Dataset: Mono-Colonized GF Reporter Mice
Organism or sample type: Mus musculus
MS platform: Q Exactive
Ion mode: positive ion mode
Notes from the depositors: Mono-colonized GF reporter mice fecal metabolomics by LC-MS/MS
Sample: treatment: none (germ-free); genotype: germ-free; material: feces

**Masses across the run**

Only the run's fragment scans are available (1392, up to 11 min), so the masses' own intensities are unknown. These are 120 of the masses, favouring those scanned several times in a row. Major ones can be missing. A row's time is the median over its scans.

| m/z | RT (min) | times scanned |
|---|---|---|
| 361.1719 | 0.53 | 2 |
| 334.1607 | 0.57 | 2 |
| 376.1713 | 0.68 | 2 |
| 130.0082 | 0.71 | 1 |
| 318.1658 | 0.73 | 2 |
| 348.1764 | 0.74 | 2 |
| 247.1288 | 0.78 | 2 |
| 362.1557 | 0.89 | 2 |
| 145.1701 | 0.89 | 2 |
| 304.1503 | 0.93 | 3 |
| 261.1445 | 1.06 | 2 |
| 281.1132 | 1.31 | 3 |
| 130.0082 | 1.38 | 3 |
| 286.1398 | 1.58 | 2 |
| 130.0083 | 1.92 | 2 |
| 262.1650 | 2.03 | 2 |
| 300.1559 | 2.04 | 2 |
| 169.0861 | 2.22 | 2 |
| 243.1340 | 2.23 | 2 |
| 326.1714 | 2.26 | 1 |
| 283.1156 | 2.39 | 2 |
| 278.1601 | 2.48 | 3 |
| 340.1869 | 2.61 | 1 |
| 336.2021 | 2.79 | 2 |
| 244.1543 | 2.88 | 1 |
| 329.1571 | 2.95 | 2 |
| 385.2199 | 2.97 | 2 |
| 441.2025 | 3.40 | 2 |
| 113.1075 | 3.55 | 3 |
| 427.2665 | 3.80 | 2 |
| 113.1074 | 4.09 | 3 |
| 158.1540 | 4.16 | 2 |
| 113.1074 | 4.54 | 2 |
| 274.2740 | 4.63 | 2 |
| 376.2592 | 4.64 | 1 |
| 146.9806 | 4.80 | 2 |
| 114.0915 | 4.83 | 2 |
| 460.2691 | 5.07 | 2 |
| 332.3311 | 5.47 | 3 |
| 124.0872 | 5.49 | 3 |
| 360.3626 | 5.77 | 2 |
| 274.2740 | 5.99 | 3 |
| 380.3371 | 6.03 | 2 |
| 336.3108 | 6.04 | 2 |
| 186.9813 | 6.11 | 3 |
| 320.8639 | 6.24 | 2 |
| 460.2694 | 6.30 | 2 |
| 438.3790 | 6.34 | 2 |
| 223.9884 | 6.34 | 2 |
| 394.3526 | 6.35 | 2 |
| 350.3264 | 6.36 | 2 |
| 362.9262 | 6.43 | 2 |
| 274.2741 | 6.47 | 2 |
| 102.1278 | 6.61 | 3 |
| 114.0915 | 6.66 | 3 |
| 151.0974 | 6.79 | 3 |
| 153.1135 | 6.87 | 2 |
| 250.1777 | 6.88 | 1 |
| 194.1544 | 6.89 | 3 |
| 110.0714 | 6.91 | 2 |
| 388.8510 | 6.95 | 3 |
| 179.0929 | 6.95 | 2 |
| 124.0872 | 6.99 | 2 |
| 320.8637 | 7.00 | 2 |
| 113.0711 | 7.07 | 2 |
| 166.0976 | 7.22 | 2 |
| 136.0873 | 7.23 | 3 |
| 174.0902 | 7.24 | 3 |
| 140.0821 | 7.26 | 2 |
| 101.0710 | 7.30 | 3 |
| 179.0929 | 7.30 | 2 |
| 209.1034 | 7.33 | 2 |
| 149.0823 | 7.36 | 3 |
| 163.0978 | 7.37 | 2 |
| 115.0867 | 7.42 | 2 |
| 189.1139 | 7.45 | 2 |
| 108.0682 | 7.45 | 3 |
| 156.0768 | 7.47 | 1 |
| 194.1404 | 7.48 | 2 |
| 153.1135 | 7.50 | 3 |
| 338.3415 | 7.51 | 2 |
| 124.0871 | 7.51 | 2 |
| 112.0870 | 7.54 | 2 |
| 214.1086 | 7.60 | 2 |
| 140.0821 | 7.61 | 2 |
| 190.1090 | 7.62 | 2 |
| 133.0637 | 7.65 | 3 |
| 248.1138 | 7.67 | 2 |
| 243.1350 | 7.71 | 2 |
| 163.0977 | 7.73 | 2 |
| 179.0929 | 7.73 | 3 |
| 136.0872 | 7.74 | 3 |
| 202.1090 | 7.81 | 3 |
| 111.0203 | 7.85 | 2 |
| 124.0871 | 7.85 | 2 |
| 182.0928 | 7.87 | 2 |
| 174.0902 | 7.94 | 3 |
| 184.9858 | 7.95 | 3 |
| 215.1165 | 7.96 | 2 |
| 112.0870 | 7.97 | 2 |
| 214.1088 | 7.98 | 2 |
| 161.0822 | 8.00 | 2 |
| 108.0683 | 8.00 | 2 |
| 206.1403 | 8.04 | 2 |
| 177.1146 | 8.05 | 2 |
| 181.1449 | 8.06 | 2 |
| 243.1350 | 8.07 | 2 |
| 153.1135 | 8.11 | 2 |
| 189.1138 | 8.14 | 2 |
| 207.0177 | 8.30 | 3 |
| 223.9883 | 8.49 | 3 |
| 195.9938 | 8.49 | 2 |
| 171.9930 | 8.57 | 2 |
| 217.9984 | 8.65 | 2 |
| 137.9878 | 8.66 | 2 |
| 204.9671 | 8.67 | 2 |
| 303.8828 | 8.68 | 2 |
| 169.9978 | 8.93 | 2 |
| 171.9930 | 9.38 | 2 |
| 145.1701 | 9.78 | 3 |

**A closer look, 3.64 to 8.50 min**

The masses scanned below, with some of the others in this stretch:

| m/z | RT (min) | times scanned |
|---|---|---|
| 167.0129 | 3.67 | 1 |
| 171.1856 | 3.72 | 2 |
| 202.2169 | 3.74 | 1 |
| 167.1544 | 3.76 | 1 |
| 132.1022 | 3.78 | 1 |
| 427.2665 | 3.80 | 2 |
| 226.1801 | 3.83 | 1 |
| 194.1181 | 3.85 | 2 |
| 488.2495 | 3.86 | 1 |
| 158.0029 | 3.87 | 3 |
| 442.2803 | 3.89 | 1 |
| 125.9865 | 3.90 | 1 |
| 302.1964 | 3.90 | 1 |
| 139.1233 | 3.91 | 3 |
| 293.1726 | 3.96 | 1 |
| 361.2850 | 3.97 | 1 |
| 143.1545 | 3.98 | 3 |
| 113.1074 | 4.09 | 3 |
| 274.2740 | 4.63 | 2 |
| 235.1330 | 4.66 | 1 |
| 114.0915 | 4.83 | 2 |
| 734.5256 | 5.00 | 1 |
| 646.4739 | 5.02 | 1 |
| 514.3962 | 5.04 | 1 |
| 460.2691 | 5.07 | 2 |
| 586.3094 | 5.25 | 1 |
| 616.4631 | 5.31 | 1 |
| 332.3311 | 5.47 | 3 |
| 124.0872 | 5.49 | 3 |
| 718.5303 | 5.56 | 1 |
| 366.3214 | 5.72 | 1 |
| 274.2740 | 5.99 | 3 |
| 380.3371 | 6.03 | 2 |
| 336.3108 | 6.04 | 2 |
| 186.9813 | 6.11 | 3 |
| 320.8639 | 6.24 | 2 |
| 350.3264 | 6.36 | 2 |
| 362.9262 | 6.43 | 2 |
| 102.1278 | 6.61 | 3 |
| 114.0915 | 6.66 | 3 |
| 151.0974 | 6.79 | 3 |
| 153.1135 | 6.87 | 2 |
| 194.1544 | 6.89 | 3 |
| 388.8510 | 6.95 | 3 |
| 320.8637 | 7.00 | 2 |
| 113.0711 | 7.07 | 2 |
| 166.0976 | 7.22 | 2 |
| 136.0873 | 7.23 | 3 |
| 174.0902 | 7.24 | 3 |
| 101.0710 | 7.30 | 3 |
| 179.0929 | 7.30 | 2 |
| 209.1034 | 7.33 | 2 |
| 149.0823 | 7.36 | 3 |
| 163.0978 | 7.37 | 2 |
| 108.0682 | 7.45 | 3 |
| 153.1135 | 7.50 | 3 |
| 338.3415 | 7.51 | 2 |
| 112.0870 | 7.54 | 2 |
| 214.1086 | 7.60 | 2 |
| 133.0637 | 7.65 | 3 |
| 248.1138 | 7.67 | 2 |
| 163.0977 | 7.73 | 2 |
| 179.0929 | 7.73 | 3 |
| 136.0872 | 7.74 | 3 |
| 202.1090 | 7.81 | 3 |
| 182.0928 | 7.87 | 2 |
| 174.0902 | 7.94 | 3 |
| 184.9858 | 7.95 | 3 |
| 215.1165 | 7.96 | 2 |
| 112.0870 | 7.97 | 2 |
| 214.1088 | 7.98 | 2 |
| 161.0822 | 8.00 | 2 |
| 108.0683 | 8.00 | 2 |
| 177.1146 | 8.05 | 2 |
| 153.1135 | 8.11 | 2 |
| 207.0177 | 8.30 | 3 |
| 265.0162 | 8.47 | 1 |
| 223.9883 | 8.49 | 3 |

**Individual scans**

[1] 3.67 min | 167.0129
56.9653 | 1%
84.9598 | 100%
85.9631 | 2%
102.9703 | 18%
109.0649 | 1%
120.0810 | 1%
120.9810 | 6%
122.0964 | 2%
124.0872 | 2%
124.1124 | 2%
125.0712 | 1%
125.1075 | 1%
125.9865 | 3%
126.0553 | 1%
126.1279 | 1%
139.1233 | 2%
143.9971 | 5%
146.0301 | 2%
Likely inorganic or metal-containing ion. Estimated probability 0.80.

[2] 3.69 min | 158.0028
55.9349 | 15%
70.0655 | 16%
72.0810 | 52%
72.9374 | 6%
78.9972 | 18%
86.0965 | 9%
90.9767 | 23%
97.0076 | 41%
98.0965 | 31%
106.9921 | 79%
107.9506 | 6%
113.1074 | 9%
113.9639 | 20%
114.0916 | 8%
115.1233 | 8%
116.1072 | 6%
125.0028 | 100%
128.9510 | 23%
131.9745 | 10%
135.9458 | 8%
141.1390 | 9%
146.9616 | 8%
No formula scored well. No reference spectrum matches.

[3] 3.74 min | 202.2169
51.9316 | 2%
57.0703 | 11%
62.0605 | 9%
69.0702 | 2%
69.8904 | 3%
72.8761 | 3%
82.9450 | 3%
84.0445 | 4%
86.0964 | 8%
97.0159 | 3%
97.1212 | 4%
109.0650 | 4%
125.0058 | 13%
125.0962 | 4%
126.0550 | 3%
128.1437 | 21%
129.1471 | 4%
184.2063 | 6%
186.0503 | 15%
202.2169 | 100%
C12H28NO+; most likely C12H27NO as [M+H]+. No structure assigned.

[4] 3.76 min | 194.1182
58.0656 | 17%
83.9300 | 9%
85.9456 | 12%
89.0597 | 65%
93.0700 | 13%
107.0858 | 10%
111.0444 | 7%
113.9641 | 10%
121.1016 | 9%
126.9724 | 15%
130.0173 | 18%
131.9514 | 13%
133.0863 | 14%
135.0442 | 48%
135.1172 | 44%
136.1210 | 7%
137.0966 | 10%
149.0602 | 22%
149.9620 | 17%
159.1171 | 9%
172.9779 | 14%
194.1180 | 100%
Ion formula probably C11H16NO2+. This scan alone may not settle the call. Estimated probability 0.72.
Assigned peaks:
  m/z 194.1180 C11H16NO2+ precursor
  m/z 149.0602 C9H9O2+ (loss of C2H7N)
  m/z 137.0966 C9H13O+ (loss of C2H3NO)
  m/z 135.1172 C10H15+ (loss of CHNO2)
  m/z 135.0442 C8H7O2+ (loss of C3H9N)
  m/z 121.1016 C9H13+ (loss of C2H3NO2)
  m/z 111.0444 C6H7O2+ (loss of C5H9N)
  m/z 107.0858 C8H11+ (loss of C3H5NO2)
  m/z 93.0700 C7H9+
  m/z 58.0656 C3H8N+
Candidates, with the chance of each:
  0.21 (3-carboxyphenyl)methyl-trimethylazanium, C[N+](C)(C)Cc1cccc(C(=O)O)c1 as [M]+
  0.11 (4-carboxyphenyl)methyl-trimethylazanium, C[N+](C)(C)Cc1ccc(C(=O)O)cc1 as [M]+
  0.05 1,3-Benzodioxolylbutanamine, CCC(N)Cc1ccc2c(c1)OCO2 as [M+H]+
  0.63 not listed

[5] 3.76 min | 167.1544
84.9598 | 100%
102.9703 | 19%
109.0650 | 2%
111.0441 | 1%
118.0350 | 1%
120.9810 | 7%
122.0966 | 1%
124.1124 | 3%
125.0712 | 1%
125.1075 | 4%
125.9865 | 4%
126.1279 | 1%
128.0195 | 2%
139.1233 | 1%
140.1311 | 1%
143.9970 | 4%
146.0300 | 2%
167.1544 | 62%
Ion formula probably C10H19N2+. This spectrum alone may not be enough to confirm it. Some main peaks are unassigned, so the spectrum may be mixed.

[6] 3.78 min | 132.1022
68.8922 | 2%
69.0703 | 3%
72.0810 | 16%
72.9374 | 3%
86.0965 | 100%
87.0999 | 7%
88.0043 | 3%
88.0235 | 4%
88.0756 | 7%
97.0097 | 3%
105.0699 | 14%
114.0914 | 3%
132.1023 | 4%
[M+H]+ of C6H13NO2; a weak lead is Leucine, CC(C)CC(N)C(=O)O or something close to it. Estimated probability 0.70. Class: Carboxylic acids and derivatives.
Assigned peaks:
  m/z 132.1023 C6H14NO2+ precursor
  m/z 88.0756 C4H10NO+ (loss of C2H4O)
  m/z 86.0965 C5H12N+ (loss of CH2O2)
  m/z 72.0810 C4H10N+ (loss of C2H4O2)

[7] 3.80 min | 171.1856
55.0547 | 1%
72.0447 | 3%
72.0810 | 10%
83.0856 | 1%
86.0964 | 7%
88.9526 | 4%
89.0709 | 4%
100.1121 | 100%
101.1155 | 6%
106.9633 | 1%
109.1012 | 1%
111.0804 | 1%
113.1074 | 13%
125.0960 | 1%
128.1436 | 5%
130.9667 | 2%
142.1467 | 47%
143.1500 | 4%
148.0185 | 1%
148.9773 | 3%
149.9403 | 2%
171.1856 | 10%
C10H23N2+; most likely C10H22N2 as [M+H]+. No structure assigned. Estimated probability 0.89.
Assigned peaks:
  m/z 171.1856 C10H23N2+ precursor
  m/z 128.1436 C8H18N+ (loss of C2H5N)
  m/z 113.1074 C6H13N2+ (loss of C4H10)
  m/z 100.1121 C6H14N+ (loss of C4H9N)
  m/z 86.0964 C5H12N+ (loss of C5H11N)
  m/z 72.0810 C4H10N+ (loss of C6H13N)
Candidates for C10H22N2 [M+H]+, with the chance of each:
  0.17 N,N,N',N'-tetraethylethene-1,2-diamine, CCN(C=CN(CC)CC)CC
  0.83 not listed

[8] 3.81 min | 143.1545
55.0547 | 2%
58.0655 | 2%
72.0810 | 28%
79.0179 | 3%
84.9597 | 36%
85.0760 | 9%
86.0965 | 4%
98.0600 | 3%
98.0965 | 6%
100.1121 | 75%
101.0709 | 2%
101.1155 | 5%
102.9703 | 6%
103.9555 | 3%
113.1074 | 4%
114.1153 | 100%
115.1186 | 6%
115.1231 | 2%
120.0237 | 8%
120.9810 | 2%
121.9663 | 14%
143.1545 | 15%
C8H19N2+; most likely C8H18N2 as [M+H]+. No structure assigned. Estimated probability 0.74.
Assigned peaks:
  m/z 143.1545 C8H19N2+ precursor
  m/z 113.1074 C6H13N2+ (loss of C2H6)
  m/z 100.1121 C6H14N+ (loss of C2H5N)
  m/z 98.0965 C6H12N+ (loss of C2H7N)
  m/z 85.0760 C4H9N2+ (loss of C4H10)
  m/z 72.0810 C4H10N+ (loss of C4H9N)

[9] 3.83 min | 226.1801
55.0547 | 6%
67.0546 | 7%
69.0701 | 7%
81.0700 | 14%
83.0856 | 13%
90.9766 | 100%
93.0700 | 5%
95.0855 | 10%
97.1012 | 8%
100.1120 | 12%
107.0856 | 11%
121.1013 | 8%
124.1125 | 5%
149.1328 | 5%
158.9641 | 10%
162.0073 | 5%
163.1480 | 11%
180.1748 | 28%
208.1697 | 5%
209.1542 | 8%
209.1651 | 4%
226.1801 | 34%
Ion formula probably C13H24NO2+.

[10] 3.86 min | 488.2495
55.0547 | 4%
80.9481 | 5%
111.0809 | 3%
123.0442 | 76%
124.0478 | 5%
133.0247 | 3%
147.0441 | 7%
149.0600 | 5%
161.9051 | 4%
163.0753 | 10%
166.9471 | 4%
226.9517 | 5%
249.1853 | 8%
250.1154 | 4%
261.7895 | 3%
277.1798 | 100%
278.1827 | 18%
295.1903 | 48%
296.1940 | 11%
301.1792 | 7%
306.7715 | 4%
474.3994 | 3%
C23H38NO10+; most likely C23H34O10 as [M+NH4]+. No structure assigned. Estimated probability 0.97.
Assigned peaks:
  m/z 295.1903 C17H27O4+
  m/z 277.1798 C17H25O3+
  m/z 249.1853 C16H25O2+
  m/z 163.0753 C10H11O2+
  m/z 149.0600 C9H9O2+
  m/z 147.0441 C9H7O2+
  m/z 123.0442 C7H7O2+

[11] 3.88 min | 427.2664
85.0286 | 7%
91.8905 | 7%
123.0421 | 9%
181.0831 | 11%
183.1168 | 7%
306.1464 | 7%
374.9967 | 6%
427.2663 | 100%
C21H40NaO7+; most likely C21H40O7 as [M+Na]+. No structure assigned. Another ion of the same compound would help confirm this. Estimated probability 0.83.
Assigned peaks:
  m/z 427.2663 C21H40NaO7+ precursor
  m/z 183.1168 C14H15+
  m/z 181.0831 C8H14NaO3+
  m/z 123.0421 C5H8NaO2+
  m/z 85.0286 C4H5O2+

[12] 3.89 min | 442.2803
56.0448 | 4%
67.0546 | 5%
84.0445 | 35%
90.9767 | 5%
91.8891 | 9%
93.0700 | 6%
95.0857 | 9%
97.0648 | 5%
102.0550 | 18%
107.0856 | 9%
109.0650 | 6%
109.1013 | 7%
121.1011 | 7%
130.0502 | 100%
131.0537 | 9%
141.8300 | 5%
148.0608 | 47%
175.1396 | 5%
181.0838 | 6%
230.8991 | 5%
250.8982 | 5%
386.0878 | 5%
C23H40NO7+; most likely C23H39NO7 as [M+H]+. No structure assigned. Estimated probability 0.72. Class: Carboxylic acids and derivatives.
Assigned peaks:
  m/z 148.0608 C5H10NO4+
  m/z 130.0502 C5H8NO3+
  m/z 121.1011 C9H13+
  m/z 109.1013 C8H13+
  m/z 109.0650 C7H9O+
  m/z 107.0856 C8H11+
  m/z 102.0550 C4H8NO2+
  m/z 97.0648 C6H9O+
  m/z 95.0857 C7H11+
  m/z 93.0700 C7H9+
  m/z 84.0445 C4H6NO+
  m/z 67.0546 C5H7+

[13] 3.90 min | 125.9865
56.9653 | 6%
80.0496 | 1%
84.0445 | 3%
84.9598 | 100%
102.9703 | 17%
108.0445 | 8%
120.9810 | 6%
Likely calcium adduct ion: CaC3H4NO2+. Estimated probability 0.65.

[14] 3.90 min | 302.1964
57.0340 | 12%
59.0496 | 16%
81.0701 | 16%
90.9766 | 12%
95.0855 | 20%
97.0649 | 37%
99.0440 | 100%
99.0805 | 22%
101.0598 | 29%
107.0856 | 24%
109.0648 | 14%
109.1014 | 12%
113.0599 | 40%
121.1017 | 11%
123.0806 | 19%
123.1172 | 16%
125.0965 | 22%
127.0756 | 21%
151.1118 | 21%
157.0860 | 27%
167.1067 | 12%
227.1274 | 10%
C15H28NO5+; most likely C15H24O5 as [M+NH4]+. No structure assigned. Estimated probability 0.89.
Assigned peaks:
  m/z 227.1274 C12H19O4+ (loss of C3H9NO)
  m/z 167.1067 C10H15O2+
  m/z 157.0860 C8H13O3+
  m/z 151.1118 C10H15O+
  m/z 127.0756 C7H11O2+
  m/z 125.0965 C8H13O+
  m/z 123.1172 C9H15+
  m/z 123.0806 C8H11O+
  m/z 121.1017 C9H13+
  m/z 113.0599 C6H9O2+
  m/z 109.1014 C8H13+
  m/z 109.0648 C7H9O+
  m/z 107.0856 C8H11+
  m/z 101.0598 C5H9O2+
  m/z 99.0805 C6H11O+
  m/z 99.0440 C5H7O2+
  m/z 97.0649 C6H9O+
  m/z 95.0855 C7H11+
  m/z 81.0701 C6H9+
  m/z 59.0496 C3H7O+
  m/z 57.0340 C3H5O+

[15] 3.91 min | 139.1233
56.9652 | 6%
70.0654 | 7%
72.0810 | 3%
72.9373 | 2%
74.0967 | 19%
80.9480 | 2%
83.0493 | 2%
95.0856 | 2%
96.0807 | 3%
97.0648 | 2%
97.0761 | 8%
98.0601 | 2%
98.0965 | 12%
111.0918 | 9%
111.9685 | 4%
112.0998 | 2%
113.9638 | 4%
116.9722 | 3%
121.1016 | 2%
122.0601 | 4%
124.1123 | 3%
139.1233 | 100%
Ion formula probably C8H15N2+. This scan alone may not settle the call. Estimated probability 0.86.
Assigned peaks:
  m/z 139.1233 C8H15N2+ precursor
  m/z 111.0918 C6H11N2+ (loss of C2H4)
  m/z 98.0965 C6H12N+ (loss of C2H3N)
  m/z 97.0761 C5H9N2+ (loss of C3H6)
  m/z 96.0807 C6H10N+ (loss of C2H5N)
  m/z 95.0856 C7H11+ (loss of CH4N2)
  m/z 74.0967 C4H12N+ (loss of C4H3N)
  m/z 72.0810 C4H10N+ (loss of C4H5N)
  m/z 70.0654 C4H8N+ (loss of C4H7N)

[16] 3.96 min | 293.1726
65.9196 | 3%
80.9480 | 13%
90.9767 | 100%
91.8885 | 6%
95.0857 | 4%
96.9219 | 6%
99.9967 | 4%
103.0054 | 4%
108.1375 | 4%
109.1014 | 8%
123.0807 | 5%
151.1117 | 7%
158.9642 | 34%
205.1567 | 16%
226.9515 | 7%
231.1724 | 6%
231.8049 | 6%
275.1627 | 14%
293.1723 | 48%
Ion formula probably C15H26NaO4+. Some main peaks are unassigned, so the spectrum may be mixed.

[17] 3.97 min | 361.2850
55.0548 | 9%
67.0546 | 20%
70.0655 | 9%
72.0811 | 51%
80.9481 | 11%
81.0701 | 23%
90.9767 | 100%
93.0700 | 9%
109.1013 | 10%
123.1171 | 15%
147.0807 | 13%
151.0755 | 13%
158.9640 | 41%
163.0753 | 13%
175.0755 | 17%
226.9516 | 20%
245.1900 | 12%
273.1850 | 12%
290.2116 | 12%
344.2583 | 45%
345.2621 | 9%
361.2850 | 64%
C22H37N2O2+; most likely C22H36N2O2 as [M+H]+. No structure assigned. Estimated probability 0.72.
Assigned peaks:
  m/z 361.2850 C22H37N2O2+ precursor
  m/z 344.2583 C22H34NO2+ (loss of NH3)
  m/z 290.2116 C18H28NO2+ (loss of C4H9N)
  m/z 273.1850 C18H25O2+ (loss of C4H12N2)
  m/z 245.1900 C17H25O+
  m/z 175.0755 C11H11O2+
  m/z 163.0753 C10H11O2+
  m/z 151.0755 C9H11O2+
  m/z 147.0807 C10H11O+
  m/z 123.1171 C9H15+
  m/z 109.1013 C8H13+
  m/z 93.0700 C7H9+
  m/z 81.0701 C6H9+
  m/z 72.0811 C4H10N+
  m/z 70.0655 C4H8N+
  m/z 67.0546 C5H7+
  m/z 55.0548 C4H7+

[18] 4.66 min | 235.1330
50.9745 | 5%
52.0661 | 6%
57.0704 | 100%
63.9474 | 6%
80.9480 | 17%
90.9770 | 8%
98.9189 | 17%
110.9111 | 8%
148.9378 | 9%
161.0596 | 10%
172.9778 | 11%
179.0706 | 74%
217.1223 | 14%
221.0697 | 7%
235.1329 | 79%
C14H19O3+; most likely C14H18O3 as [M+H]+. No structure assigned. Estimated probability 0.93.
Assigned peaks:
  m/z 235.1329 C14H19O3+ precursor
  m/z 217.1223 C14H17O2+ (loss of H2O)
  m/z 179.0706 C10H11O3+ (loss of C4H8)
  m/z 161.0596 C10H9O2+ (loss of C4H10O)
  m/z 57.0704 C4H9+
Candidates for C14H18O3 [M+H]+, with the chance of each:
  0.09 7-tert-butyl-5,8-dihydroxy-3,4-dihydro-2H-naphthalen-1-one, CC(C)(C)c1cc(O)c2c(c1O)C(=O)CCC2
  0.04 1-(3-acetyl-5-tert-butyl-2-hydroxyphenyl)ethanone, CC(=O)c1cc(C(C)(C)C)cc(C(C)=O)c1O
  0.04 CC(C)(C)c1cc(C(=O)O)c(O)c2c1CCC2
  0.83 not listed

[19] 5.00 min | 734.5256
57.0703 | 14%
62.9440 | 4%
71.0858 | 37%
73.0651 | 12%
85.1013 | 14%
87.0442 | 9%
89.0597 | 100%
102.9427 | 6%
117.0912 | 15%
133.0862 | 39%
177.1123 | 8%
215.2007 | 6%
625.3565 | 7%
[M+NH4]+ of C35H72O14; a weak lead is CCCCCCCCCOCCOCCOCCOCCOCCOCCOCCOCCOCCOCCOCCOCCOCCO or something close to it. Estimated probability 0.52. Class: Organooxygen compounds.
Assigned peaks:
  m/z 215.2007 C13H27O2+
  m/z 177.1123 C8H17O4+
  m/z 133.0862 C6H13O3+
  m/z 117.0912 C6H13O2+
  m/z 89.0597 C4H9O2+
  m/z 87.0442 C4H7O2+
  m/z 85.1013 C6H13+
  m/z 73.0651 C4H9O+
  m/z 71.0858 C5H11+
  m/z 57.0703 C4H9+
Candidates for C35H72O14 [M+NH4]+, with the chance of each:
  0.40 CCCCCCCCCOCCOCCOCCOCCOCCOCCOCCOCCOCCOCCOCCOCCOCCO
  0.60 not listed

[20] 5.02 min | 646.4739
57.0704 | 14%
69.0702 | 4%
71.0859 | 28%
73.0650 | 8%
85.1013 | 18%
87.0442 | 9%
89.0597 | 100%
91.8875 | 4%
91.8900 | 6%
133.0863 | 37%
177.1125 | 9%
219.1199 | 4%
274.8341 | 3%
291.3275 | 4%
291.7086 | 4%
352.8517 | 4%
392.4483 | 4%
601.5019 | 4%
C31H68NO12+; most likely C31H64O12 as [M+NH4]+. No structure assigned. Estimated probability 0.96. Class: Organooxygen compounds.
Assigned peaks:
  m/z 177.1125 C8H17O4+
  m/z 133.0863 C6H13O3+
  m/z 89.0597 C4H9O2+
  m/z 87.0442 C4H7O2+
  m/z 85.1013 C6H13+
  m/z 73.0650 C4H9O+
  m/z 71.0859 C5H11+
  m/z 57.0704 C4H9+
Candidates for C31H64O12 [M+NH4]+, with the chance of each:
  0.45 CCCCCCCCCOCCOCCOCCOCCOCCOCCOCCOCCOCCOCCOCCO
  0.55 not listed

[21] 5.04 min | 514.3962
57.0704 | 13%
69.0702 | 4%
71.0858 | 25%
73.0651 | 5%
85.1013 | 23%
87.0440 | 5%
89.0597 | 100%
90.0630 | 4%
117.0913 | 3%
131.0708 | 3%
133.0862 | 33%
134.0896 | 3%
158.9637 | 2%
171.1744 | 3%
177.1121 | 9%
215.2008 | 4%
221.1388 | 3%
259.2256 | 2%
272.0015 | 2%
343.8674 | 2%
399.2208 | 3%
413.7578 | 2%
C25H56NO9+; most likely C25H52O9 as [M+NH4]+. No structure assigned. Estimated probability 0.95. Class: Organooxygen compounds.
Assigned peaks:
  m/z 215.2008 C13H27O2+
  m/z 177.1121 C8H17O4+
  m/z 133.0862 C6H13O3+
  m/z 89.0597 C4H9O2+
  m/z 87.0440 C4H7O2+
  m/z 85.1013 C6H13+
  m/z 73.0651 C4H9O+
  m/z 71.0858 C5H11+
  m/z 57.0704 C4H9+
Candidates for C25H52O9 [M+NH4]+, with the chance of each:
  0.46 CCCCCCCCCOCCOCCOCCOCCOCCOCCOCCOCCO
  0.03 CC(C)CCCCCCOCCOCCOCCOCCOCCOCCOCCOCCO (in silico)
  0.51 not listed

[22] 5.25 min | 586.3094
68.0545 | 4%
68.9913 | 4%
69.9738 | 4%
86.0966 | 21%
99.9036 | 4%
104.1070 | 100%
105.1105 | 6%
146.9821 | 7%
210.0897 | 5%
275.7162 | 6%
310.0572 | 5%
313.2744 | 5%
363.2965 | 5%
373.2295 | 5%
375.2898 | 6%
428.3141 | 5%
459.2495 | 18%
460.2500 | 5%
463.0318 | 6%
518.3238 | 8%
By mass alone: 104.1070 C5H14NO+, 86.0966 C5H12N+. Commonly read as 104.1070 (choline), 86.0966 (leucine or isoleucine immonium), though other structures fit. No formula scored well. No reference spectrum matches.

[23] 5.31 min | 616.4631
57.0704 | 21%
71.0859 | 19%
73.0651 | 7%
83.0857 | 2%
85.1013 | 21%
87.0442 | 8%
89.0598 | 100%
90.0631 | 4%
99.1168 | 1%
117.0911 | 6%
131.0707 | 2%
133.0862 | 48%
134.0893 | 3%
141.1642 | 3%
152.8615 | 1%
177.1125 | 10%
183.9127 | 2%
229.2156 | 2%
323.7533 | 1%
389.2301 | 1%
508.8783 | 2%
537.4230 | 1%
C30H66NO11+; most likely C30H62O11 as [M+NH4]+. No structure assigned. Estimated probability 0.98. Class: Organooxygen compounds.
Assigned peaks:
  m/z 177.1125 C8H17O4+
  m/z 133.0862 C6H13O3+
  m/z 117.0911 C6H13O2+
  m/z 89.0598 C4H9O2+
  m/z 87.0442 C4H7O2+
  m/z 85.1013 C6H13+
  m/z 73.0651 C4H9O+
  m/z 71.0859 C5H11+
  m/z 57.0704 C4H9+
Candidates for C30H62O11 [M+NH4]+, with the chance of each:
  0.46 CCCCCCCCCCOCCOCCOCCOCCOCCOCCOCCOCCOCCOCCO
  0.54 not listed

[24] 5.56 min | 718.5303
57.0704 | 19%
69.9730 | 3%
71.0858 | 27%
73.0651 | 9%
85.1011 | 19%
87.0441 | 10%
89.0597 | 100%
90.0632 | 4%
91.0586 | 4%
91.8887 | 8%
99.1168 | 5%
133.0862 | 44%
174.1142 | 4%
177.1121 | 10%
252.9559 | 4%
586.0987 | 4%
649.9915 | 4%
C35H76NO13+; most likely C35H72O13 as [M+NH4]+. No structure assigned. Estimated probability 0.97.
Assigned peaks:
  m/z 177.1121 C8H17O4+
  m/z 133.0862 C6H13O3+
  m/z 99.1168 C7H15+
  m/z 89.0597 C4H9O2+
  m/z 87.0441 C4H7O2+
  m/z 85.1011 C6H13+
  m/z 73.0651 C4H9O+
  m/z 71.0858 C5H11+
  m/z 57.0704 C4H9+
Candidates for C35H72O13 [M+NH4]+, with the chance of each:
  0.48 CCCCCCCCCCCOCCOCCOCCOCCOCCOCCOCCOCCOCCOCCOCCOCCO
  0.52 not listed

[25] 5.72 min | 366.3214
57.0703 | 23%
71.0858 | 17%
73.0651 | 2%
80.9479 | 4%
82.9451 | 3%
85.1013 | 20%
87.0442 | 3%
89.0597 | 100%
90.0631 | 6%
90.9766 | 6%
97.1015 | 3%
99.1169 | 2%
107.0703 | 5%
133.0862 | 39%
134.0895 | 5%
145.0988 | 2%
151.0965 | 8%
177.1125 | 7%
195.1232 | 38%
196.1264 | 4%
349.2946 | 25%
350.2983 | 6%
C19H44NO5+; most likely C19H40O5 as [M+NH4]+. No structure assigned. Estimated probability 0.99.
Assigned peaks:
  m/z 349.2946 C19H41O5+ (loss of NH3)
  m/z 195.1232 C8H19O5+
  m/z 151.0965 C6H15O4+
  m/z 107.0703 C4H11O3+
  m/z 85.1013 C6H13+
  m/z 71.0858 C5H11+
  m/z 57.0703 C4H9+
Candidates for C19H40O5 [M+NH4]+, with the chance of each:
  0.50 2-[2-[2-(2-undecoxyethoxy)ethoxy]ethoxy]ethanol, CCCCCCCCCCCOCCOCCOCCOCCO
  0.04 2-[2-[2-[2-(9-methyldecoxy)ethoxy]ethoxy]ethoxy]ethanol, CC(C)CCCCCCCCOCCOCCOCCOCCO
  0.46 not listed

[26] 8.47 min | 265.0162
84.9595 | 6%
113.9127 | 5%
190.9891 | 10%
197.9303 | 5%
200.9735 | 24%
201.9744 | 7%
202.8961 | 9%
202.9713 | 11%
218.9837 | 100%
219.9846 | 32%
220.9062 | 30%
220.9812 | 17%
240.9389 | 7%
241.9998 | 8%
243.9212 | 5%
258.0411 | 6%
Likely inorganic or metal-containing ion. Estimated probability 0.80.

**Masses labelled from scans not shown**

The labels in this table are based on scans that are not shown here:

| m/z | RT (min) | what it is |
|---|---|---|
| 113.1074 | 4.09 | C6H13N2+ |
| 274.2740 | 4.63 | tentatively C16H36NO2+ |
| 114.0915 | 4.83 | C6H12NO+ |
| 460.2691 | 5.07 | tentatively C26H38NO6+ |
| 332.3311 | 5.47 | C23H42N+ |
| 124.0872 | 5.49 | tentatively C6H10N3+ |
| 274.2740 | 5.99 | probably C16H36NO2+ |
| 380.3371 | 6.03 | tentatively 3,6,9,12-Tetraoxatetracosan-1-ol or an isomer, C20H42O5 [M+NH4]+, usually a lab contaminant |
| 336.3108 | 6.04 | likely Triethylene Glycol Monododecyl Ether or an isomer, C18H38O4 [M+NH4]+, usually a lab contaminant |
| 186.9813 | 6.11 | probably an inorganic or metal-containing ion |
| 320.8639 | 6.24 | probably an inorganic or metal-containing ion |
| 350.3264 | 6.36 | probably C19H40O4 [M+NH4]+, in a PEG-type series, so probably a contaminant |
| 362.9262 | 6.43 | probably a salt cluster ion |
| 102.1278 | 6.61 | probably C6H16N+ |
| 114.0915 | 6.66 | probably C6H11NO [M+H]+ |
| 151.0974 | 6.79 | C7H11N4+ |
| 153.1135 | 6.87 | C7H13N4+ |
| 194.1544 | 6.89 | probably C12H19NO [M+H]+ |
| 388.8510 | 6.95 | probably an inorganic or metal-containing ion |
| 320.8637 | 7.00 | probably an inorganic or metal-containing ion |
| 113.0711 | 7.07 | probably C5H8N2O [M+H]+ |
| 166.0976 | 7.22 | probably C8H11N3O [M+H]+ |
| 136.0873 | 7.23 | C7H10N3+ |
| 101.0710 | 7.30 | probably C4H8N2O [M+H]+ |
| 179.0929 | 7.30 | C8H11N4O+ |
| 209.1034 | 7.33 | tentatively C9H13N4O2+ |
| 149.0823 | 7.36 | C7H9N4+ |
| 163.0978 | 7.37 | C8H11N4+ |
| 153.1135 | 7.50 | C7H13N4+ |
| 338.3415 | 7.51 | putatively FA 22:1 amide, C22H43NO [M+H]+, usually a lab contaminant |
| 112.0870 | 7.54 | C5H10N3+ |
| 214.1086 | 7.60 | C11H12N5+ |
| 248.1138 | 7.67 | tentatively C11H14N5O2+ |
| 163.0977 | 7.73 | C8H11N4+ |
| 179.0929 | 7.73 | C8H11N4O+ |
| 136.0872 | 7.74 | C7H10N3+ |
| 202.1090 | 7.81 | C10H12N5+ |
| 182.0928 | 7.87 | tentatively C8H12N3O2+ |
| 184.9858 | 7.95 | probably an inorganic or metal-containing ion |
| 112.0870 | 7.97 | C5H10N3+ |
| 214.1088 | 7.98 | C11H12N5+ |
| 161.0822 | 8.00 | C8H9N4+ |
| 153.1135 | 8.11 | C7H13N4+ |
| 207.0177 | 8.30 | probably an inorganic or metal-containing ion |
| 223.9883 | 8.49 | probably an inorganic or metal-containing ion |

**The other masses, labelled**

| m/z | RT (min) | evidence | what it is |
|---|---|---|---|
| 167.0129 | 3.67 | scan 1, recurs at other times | probably an inorganic or metal-containing ion (perhaps background, or a peak's tail) |
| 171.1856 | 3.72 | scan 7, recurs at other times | probably C10H22N2 [M+H]+ (perhaps background, or a peak's tail) |
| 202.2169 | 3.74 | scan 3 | probably C12H27NO [M+H]+ |
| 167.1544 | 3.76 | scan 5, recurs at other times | tentatively C10H19N2+ (the spectrum may be mixed) (perhaps background, or a peak's tail) |
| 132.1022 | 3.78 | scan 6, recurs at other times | tentatively Leucine or an isomer, C6H13NO2 [M+H]+ (perhaps background, or a peak's tail) |
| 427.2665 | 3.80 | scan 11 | probably C21H40O7 [M+Na]+ |
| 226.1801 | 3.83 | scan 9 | tentatively C13H24NO2+ |
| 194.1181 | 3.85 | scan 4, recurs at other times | tentatively C11H16NO2+ (perhaps background, or a peak's tail) |
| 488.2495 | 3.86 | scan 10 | probably C23H34O10 [M+NH4]+ |
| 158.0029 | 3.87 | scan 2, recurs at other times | unlabelled (perhaps background, or a peak's tail) |
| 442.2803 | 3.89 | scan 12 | probably C23H39NO7 [M+H]+ |
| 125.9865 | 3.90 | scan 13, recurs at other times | probably a calcium adduct ion (perhaps background, or a peak's tail) |
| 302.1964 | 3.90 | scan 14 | probably C15H24O5 [M+NH4]+ |
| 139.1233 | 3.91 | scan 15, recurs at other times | tentatively C8H15N2+ (perhaps background, or a peak's tail) |
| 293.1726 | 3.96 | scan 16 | tentatively C15H26NaO4+ (the spectrum may be mixed) |
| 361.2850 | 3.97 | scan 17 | probably C22H36N2O2 [M+H]+ |
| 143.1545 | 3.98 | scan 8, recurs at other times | probably C8H18N2 [M+H]+ (perhaps background, or a peak's tail) |
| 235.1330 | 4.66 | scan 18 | probably C14H18O3 [M+H]+ |
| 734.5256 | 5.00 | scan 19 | tentatively CCCCCCCCCOCCOCCOCCOCCOCCOCCOCCOCCOCCOCCOCCOCCOCCO or an isomer, C35H72O14 [M+NH4]+, usually a lab contaminant |
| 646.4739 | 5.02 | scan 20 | probably C31H64O12 [M+NH4]+, in a PEG-type series, so probably a contaminant |
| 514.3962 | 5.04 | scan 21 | probably C25H52O9 [M+NH4]+, in a PEG-type series, so probably a contaminant |
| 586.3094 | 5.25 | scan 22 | unlabelled |
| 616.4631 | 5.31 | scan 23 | probably C30H62O11 [M+NH4]+, in a PEG-type series, so probably a contaminant |
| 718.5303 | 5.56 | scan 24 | probably C35H72O13 [M+NH4]+, in a PEG-type series, so probably a contaminant |
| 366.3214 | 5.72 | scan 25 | probably C19H40O5 [M+NH4]+ |
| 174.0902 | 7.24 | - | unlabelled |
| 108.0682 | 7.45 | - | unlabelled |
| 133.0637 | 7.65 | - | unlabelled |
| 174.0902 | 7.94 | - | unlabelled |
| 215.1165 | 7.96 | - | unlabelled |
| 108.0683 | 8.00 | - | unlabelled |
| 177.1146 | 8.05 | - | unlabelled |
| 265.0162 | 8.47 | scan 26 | probably an inorganic or metal-containing ion |